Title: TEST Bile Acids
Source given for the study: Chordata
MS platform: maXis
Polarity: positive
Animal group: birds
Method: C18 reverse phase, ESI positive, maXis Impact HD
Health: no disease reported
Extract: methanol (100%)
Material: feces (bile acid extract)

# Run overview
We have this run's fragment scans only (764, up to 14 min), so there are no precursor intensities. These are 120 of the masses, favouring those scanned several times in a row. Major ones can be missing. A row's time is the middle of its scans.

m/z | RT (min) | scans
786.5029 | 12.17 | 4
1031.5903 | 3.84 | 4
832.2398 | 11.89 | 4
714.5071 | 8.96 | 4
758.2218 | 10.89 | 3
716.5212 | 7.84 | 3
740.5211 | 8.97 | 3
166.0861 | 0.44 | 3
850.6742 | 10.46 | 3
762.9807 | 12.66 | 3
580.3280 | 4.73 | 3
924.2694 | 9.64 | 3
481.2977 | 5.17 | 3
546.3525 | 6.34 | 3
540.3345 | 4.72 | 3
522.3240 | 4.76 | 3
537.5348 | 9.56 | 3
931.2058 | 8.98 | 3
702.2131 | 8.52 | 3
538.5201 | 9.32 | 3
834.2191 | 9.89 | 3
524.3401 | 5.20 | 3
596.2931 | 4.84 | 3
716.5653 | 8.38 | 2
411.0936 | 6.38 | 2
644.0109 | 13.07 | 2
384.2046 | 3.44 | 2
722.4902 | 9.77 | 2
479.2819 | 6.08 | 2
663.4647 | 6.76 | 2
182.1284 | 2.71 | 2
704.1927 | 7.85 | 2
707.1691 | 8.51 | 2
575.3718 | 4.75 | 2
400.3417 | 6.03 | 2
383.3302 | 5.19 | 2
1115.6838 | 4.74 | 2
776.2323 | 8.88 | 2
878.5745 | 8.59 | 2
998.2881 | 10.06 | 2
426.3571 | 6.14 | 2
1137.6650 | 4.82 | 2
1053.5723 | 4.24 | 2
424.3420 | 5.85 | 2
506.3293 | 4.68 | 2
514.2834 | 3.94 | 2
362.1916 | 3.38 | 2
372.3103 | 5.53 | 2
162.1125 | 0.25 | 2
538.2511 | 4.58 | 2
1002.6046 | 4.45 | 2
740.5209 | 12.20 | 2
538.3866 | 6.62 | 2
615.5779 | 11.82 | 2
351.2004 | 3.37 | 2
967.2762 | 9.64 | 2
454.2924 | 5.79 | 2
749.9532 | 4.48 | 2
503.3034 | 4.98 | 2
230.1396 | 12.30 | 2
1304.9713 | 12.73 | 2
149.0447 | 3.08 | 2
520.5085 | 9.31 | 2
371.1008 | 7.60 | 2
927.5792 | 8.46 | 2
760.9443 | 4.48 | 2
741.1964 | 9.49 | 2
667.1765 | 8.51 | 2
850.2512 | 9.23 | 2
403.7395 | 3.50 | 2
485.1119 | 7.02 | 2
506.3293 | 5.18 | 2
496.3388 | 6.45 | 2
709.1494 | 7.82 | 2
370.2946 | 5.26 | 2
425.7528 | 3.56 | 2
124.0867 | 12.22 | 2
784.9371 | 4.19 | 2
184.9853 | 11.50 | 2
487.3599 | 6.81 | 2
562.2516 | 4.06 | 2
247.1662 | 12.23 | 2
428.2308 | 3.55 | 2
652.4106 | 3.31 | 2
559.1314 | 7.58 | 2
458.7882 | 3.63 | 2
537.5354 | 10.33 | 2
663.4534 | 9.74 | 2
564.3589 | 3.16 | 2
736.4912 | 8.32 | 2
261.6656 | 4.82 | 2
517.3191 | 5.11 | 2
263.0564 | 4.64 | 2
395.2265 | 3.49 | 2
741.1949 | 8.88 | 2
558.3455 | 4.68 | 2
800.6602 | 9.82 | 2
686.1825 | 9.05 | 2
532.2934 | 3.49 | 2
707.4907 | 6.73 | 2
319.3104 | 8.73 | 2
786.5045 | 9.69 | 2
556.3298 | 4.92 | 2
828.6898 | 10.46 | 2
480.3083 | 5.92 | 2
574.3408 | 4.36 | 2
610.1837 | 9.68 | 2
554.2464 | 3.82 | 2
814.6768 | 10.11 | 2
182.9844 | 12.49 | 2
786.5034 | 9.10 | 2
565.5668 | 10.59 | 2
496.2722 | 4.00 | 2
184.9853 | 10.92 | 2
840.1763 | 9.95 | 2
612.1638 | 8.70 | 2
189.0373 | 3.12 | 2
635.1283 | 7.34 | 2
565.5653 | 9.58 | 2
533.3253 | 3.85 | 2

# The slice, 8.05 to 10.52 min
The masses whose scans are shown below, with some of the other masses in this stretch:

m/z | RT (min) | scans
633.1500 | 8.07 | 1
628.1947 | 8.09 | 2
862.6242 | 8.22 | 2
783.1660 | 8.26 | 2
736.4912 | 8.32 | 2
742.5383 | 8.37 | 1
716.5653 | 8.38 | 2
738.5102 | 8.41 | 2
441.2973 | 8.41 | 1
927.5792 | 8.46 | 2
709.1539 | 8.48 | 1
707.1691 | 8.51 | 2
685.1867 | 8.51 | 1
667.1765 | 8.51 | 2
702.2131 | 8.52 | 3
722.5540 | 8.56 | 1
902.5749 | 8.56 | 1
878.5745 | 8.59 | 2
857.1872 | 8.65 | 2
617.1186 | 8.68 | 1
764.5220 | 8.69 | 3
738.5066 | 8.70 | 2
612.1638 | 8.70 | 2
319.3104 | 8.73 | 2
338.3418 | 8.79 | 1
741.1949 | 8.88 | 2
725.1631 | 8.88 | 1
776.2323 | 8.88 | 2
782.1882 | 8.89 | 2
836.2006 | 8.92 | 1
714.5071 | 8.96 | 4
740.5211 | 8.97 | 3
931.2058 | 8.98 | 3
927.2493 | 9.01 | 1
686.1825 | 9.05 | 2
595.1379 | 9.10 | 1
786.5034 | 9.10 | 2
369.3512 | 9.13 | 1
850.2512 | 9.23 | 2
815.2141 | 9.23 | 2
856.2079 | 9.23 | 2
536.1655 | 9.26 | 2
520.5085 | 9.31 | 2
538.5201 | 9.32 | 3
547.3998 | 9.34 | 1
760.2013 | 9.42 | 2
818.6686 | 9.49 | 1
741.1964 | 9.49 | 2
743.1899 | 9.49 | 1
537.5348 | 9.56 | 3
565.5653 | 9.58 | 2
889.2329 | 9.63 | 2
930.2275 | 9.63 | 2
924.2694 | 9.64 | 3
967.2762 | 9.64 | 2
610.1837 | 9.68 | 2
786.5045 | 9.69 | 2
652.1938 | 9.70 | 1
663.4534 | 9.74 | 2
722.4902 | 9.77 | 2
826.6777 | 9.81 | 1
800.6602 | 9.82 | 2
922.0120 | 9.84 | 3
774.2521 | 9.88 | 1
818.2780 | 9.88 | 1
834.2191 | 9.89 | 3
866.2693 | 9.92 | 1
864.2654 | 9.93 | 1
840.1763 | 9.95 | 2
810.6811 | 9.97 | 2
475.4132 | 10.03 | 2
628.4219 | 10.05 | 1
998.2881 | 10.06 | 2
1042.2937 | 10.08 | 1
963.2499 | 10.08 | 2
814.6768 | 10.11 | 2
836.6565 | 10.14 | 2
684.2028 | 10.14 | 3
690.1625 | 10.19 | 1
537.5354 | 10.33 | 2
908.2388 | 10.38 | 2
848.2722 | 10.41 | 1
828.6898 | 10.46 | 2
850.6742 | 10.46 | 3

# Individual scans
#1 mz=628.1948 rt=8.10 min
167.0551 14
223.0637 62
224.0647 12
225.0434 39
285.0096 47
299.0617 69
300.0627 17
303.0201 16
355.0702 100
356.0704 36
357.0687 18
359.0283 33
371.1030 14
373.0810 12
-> Likely siloxane background ion.

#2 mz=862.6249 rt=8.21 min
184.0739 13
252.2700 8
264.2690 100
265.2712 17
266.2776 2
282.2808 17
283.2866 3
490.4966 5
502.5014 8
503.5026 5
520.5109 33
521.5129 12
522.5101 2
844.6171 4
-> Best ion formula, uncertain: C46H88NO13+. This spectrum alone may not be enough to confirm it.
Peak formulas, by exact mass: 490.4966: C33H64NO+; 264.2690: C18H34N+

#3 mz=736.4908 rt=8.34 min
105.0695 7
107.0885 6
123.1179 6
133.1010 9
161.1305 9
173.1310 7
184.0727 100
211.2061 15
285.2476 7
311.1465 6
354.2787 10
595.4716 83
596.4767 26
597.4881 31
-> Ion formula C41H71NO8P+; adduct and structure open.
Peak formulas, by exact mass: 597.4881: C39H65O4+; 595.4716: C39H63O4+; 354.2787: C24H36NO+; 211.2061: C14H27O+; 184.0727: C5H15NO4P+; 133.1010: C10H13+; 105.0695: C8H9+

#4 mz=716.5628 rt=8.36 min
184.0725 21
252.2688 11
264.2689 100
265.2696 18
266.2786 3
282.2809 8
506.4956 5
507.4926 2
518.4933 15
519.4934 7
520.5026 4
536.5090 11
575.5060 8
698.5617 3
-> Likely formula C40H77NO9 ([M+H]+, ion C40H78NO9+). Class: Sphingolipids.
Peak formulas, by exact mass: 518.4933: C34H64NO2+; 264.2689: C18H34N+; 252.2688: C17H34N+

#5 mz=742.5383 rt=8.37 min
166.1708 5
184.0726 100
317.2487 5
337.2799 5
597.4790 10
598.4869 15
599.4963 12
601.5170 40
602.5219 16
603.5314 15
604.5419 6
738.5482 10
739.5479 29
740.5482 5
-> Ion formula C41H77NO8P+; adduct and structure open. Class: Glycerophospholipids.
Peak formulas, by exact mass: 601.5170: C39H69O4+; 184.0726: C5H15NO4P+

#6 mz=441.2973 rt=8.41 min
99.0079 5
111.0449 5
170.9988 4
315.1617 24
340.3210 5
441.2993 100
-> Best ion formula, uncertain: C26H42NaO4+.

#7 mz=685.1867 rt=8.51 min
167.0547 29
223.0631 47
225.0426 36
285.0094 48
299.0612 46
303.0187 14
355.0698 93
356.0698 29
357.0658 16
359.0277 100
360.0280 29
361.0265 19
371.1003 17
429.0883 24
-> Likely siloxane background ion.

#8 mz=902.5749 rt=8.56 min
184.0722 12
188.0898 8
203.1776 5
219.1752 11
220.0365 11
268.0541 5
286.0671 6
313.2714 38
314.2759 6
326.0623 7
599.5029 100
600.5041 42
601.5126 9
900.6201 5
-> Likely formula C47H84NO13P ([M+H]+, ion C47H85NO13P+). Class: Glycerophospholipids.
Structure candidates for C47H84NO13P [M+H]+, most likely first: 22% CCCCCC=CCC=CCCCCCCCC(=O)OCC(COP(=O)(O)OCCNCC1(O)OCC(O)C(O)C1O)OC(=O)CCCCCCCC=CCC=CCCCCC (in silico); 78% none of these
Peak formulas, by exact mass: 599.5029: C39H67O4+; 326.0623: C10H17NO9P+; 220.0365: C7H11NO5P+; 184.0722: C5H15NO4P+

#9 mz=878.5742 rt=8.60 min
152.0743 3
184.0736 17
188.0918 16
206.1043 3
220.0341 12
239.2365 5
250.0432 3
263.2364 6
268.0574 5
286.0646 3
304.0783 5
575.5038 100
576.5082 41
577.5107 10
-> Tentatively CCCCCC=CCC=CCCCCCCCC(=O)OC(COC(=O)CCCCCCCCCCCCCCC)COP(=O)(O)OCCNCC1(O)OCC(O)C(O)C1O or a related isomer (C45H84NO13P, [M+H]+). Class: Glycerophospholipids.
Peak formulas, by exact mass: 575.5038: C37H67O4+; 304.0783: C8H19NO9P+; 268.0574: C8H15NO7P+; 263.2364: C18H31O+; 239.2365: C16H31O+; 188.0918: C8H14NO4+; 184.0736: C5H15NO4P+

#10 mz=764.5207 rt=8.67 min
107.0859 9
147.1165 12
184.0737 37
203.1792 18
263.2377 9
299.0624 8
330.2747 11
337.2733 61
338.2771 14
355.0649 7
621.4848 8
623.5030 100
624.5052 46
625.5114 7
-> Ion formula C43H75NO8P+; adduct and structure open. Class: Glycerophospholipids.
Peak formulas, by exact mass: 623.5030: C41H67O4+; 337.2733: C21H37O3+; 203.1792: C15H23+; 184.0737: C5H15NO4P+; 147.1165: C11H15+; 107.0859: C8H11+

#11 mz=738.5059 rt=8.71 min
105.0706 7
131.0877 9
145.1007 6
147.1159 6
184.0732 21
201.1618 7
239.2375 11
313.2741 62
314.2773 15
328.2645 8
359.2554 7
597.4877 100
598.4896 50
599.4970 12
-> Ion formula C41H73NO8P+; adduct and structure open. Class: Glycerophospholipids.
Peak formulas, by exact mass: 597.4877: C39H65O4+; 313.2741: C19H37O3+; 239.2375: C16H31O+; 184.0732: C5H15NO4P+; 147.1159: C11H15+; 145.1007: C11H13+; 105.0706: C8H9+

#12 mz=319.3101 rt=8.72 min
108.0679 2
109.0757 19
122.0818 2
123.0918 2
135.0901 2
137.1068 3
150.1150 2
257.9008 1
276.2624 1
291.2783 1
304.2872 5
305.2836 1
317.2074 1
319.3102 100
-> Ion formula C21H39N2+; adduct and structure open.
Peak formulas, by exact mass: 319.3102: precursor; 304.2872: C20H36N2+•; 291.2783: C19H35N2+; 137.1068: C8H13N2+; 123.0918: C7H11N2+; 109.0757: C6H9N2+

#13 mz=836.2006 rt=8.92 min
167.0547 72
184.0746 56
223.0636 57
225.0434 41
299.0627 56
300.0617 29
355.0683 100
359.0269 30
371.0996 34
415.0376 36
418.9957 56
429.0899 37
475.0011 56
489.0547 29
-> Likely siloxane background ion.

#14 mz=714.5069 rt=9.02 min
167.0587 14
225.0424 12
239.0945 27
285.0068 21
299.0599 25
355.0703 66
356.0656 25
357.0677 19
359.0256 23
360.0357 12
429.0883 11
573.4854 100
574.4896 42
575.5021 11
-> Best ion formula, uncertain: C39H73NO8P+.

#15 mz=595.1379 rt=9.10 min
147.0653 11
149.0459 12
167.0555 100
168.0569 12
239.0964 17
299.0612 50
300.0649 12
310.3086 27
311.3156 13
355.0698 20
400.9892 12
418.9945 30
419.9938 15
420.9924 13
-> Likely siloxane background ion.

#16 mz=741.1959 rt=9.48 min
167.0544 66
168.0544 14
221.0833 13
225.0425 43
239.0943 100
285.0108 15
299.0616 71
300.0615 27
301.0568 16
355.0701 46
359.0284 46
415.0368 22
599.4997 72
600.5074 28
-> Likely siloxane background ion.

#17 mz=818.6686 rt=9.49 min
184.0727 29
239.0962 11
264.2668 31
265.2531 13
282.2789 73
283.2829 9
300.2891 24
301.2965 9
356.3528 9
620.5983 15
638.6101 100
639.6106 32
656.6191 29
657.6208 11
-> Ion formula C46H92NO10+; adduct and structure open.

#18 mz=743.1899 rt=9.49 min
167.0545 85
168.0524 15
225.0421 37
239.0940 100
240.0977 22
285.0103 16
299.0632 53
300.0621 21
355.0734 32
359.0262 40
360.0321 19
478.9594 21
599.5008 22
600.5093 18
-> No confident match or formula.

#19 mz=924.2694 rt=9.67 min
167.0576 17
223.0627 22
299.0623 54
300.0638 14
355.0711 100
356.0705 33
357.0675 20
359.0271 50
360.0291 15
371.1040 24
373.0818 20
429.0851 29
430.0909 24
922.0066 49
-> Likely siloxane background ion.

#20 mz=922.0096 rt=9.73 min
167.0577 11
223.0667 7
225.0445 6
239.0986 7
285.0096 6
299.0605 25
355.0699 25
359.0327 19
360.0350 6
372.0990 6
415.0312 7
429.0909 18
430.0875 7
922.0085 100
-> Likely siloxane background ion.

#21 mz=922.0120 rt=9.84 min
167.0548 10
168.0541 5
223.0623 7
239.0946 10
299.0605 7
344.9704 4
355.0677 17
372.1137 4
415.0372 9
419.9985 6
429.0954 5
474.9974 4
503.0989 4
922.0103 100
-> Likely siloxane background ion. A better scan would help confirm this.

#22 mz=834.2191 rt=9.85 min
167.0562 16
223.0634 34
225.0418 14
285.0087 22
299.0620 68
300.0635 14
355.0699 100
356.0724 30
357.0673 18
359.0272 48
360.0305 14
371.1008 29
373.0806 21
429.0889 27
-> Likely siloxane background ion.

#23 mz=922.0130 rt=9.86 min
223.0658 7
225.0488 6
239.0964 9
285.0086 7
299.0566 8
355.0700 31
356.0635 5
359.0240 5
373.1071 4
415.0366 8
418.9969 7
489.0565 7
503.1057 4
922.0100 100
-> Likely siloxane background ion. A better scan would help confirm this.

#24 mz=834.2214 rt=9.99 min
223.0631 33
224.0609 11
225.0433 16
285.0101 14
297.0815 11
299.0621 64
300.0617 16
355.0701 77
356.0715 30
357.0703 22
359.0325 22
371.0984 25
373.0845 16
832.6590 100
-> Likely siloxane background ion.

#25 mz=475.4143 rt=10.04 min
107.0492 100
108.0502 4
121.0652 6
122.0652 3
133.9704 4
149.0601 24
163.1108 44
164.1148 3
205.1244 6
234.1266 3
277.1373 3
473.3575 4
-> Tentatively octadecyl 3-(3-tert-butyl-4-hydroxyphenyl)propanoate, CCCCCCCCCCCCCCCCCCOC(=O)CCc1ccc(O)c(C(C)(C)C)c1 or a related isomer (C31H54O3, [M+H]+). Class: Fatty Acyls.
Peak formulas, by exact mass: 163.1108: C11H15O+; 149.0601: C9H9O2+; 121.0652: C8H9O+; 107.0492: C7H7O+

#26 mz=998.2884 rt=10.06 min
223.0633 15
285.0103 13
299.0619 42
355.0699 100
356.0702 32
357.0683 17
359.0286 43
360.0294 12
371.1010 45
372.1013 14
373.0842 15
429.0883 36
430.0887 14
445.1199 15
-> Likely siloxane background ion.

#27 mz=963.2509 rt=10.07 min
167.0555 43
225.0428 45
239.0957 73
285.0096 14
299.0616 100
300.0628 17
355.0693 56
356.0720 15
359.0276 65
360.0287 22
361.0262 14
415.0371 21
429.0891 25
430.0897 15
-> Likely siloxane background ion.

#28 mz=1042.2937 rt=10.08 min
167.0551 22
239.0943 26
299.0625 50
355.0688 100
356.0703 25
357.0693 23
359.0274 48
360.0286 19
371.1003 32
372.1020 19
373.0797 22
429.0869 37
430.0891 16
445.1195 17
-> Likely siloxane background ion.

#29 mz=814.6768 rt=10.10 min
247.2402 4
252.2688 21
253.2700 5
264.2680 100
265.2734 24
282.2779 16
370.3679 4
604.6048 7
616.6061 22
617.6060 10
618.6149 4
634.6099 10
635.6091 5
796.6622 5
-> [M+H]+ of HexCer 41:1;O3, C47H91NO9.
Peak formulas, by exact mass: 282.2779: C18H36NO+; 264.2680: C18H34N+; 252.2688: C17H34N+

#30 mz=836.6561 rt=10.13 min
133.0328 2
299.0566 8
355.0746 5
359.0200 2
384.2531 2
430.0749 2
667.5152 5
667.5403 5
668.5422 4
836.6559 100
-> Comes out with scan 29, and the two masses fit one molecule, C47H91NO9, as [M+H]+ there and [M+Na]+ here. So this ion is probably C47H91NNaO9+.

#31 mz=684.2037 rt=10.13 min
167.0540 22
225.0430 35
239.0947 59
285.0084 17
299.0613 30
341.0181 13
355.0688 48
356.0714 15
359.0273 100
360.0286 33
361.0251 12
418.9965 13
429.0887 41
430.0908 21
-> Likely siloxane background ion.

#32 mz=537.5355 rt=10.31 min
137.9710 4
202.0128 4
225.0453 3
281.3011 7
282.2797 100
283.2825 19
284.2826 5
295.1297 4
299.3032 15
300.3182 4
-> Best ion formula, uncertain: C34H69N2O2+. A better scan would help confirm this.

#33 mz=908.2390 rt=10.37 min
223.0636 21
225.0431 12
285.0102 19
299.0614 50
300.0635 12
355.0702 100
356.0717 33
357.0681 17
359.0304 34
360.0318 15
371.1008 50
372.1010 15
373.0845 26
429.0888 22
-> Likely siloxane background ion.

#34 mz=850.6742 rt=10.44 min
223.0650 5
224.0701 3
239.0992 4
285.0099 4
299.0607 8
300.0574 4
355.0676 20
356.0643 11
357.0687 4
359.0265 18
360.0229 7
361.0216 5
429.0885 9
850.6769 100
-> Ion formula C48H93NNaO9+; adduct and structure open. Another ion of the same compound would help confirm this.

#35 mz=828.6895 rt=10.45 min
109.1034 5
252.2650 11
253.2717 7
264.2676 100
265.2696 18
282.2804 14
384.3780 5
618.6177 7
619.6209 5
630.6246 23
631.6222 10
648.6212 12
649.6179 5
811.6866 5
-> Likely the lipid HexCer 42:1;O3 (C48H93NO9, [M+H]+). A better scan would help confirm this.
Peak formulas, by exact mass: 648.6212: C46H80O+•; 618.6177: C41H80NO2+; 264.2676: C18H34N+

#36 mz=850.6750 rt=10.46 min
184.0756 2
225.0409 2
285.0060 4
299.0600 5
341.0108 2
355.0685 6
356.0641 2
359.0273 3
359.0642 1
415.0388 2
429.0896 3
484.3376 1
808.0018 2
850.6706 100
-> Appears at about the same time as scan 35, and the two masses fit one molecule, C48H93NO9, as [M+H]+ there and [M+Na]+ here. That would make the ion C48H93NNaO9+.

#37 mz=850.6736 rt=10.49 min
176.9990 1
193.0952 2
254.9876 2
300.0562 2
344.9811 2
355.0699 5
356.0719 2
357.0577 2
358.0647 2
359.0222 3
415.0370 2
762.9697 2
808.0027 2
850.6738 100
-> Elutes with scan 35, and together they fit one molecule, C48H93NO9, as [M+H]+ there and [M+Na]+ here. The ion is then C48H93NNaO9+.

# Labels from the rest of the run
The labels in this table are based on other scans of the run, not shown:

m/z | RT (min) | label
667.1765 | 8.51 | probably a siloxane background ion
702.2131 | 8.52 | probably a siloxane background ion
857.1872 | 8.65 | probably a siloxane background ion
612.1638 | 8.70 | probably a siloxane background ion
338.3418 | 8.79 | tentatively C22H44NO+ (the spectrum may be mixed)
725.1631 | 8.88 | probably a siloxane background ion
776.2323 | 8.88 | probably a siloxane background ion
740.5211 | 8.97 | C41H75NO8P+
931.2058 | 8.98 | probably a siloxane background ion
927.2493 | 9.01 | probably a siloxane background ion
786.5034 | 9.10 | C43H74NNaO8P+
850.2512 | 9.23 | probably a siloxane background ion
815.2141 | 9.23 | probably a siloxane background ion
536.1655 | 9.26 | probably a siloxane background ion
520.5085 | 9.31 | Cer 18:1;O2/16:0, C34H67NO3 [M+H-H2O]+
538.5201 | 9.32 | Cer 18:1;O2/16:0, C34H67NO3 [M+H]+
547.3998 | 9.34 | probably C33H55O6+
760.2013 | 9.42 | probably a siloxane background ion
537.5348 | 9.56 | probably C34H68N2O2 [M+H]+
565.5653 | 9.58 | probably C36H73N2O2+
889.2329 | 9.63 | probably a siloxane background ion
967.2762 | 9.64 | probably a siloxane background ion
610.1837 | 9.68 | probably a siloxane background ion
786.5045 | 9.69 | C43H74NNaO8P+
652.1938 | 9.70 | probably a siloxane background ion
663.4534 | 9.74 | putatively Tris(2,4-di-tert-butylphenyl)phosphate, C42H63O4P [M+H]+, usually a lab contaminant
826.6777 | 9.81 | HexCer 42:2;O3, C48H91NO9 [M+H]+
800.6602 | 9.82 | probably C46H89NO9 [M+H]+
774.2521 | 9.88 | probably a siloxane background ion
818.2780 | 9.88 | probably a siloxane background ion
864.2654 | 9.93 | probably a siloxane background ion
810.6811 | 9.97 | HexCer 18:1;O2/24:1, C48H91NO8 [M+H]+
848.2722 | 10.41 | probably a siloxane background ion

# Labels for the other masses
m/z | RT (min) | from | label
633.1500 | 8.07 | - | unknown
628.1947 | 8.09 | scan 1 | probably a siloxane background ion
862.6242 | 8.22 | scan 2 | tentatively C46H88NO13+
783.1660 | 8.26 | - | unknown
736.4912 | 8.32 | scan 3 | C41H71NO8P+
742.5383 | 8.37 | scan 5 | C41H77NO8P+
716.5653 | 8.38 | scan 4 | probably C40H77NO9 [M+H]+
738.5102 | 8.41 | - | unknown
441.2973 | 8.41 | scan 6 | tentatively C26H42NaO4+
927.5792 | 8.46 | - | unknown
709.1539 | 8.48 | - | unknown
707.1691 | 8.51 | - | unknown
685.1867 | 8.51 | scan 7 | probably a siloxane background ion
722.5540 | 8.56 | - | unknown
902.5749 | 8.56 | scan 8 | probably C47H84NO13P [M+H]+
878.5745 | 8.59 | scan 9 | tentatively CCCCCC=CCC=CCCCCCCCC(=O)OC(COC(=O)CCCCCCCCCCCCCCC)COP(=O)(O)OCCNCC1(O)OCC(O)C(O)C1O or an isomer, C45H84NO13P [M+H]+
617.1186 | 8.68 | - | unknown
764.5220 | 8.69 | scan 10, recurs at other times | C43H75NO8P+ (perhaps background, or a peak's tail)
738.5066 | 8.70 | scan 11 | C41H73NO8P+
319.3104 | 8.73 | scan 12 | C21H39N2+
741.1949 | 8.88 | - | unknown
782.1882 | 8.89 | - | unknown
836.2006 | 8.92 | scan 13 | probably a siloxane background ion
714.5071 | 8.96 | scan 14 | tentatively C39H73NO8P+
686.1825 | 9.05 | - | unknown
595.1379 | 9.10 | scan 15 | probably a siloxane background ion
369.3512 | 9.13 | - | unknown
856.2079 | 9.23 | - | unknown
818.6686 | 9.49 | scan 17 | probably C46H92NO10+
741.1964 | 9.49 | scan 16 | probably a siloxane background ion
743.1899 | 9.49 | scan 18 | unknown
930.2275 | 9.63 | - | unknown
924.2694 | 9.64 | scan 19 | probably a siloxane background ion
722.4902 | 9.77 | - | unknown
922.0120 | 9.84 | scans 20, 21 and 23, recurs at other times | probably a siloxane background ion (perhaps background, or a peak's tail)
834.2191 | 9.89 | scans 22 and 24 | probably a siloxane background ion
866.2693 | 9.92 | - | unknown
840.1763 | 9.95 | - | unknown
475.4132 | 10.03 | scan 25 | tentatively octadecyl 3-(3-tert-butyl-4-hydroxyphenyl)propanoate or an isomer, C31H54O3 [M+H]+, usually a lab contaminant
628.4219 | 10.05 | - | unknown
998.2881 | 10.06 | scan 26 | probably a siloxane background ion
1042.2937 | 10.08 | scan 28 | probably a siloxane background ion
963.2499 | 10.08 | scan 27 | probably a siloxane background ion
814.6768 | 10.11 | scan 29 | HexCer 41:1;O3, C47H91NO9 [M+H]+
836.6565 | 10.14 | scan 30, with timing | probably [M+Na]+ of the molecule that gives 814.6768 (HexCer 41:1;O3)
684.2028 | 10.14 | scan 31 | probably a siloxane background ion
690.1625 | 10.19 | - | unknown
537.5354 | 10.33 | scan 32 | tentatively C34H69N2O2+
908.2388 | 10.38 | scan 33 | probably a siloxane background ion
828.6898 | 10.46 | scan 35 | likely HexCer 42:1;O3, C48H93NO9 [M+H]+
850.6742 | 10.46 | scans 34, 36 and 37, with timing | probably [M+Na]+ of the molecule that gives 828.6898 (likely HexCer 42:1;O3)

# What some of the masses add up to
- At 10.11 min, 2 masses probably come from one molecule, HexCer 41:1;O3 (C47H91NO9): 814.6768 [M+H]+ and 836.6565 [M+Na]+.
- At 10.46 min, 2 masses probably come from one molecule, likely HexCer 42:1;O3 (C48H93NO9): 828.6898 [M+H]+ and 850.6742 [M+Na]+.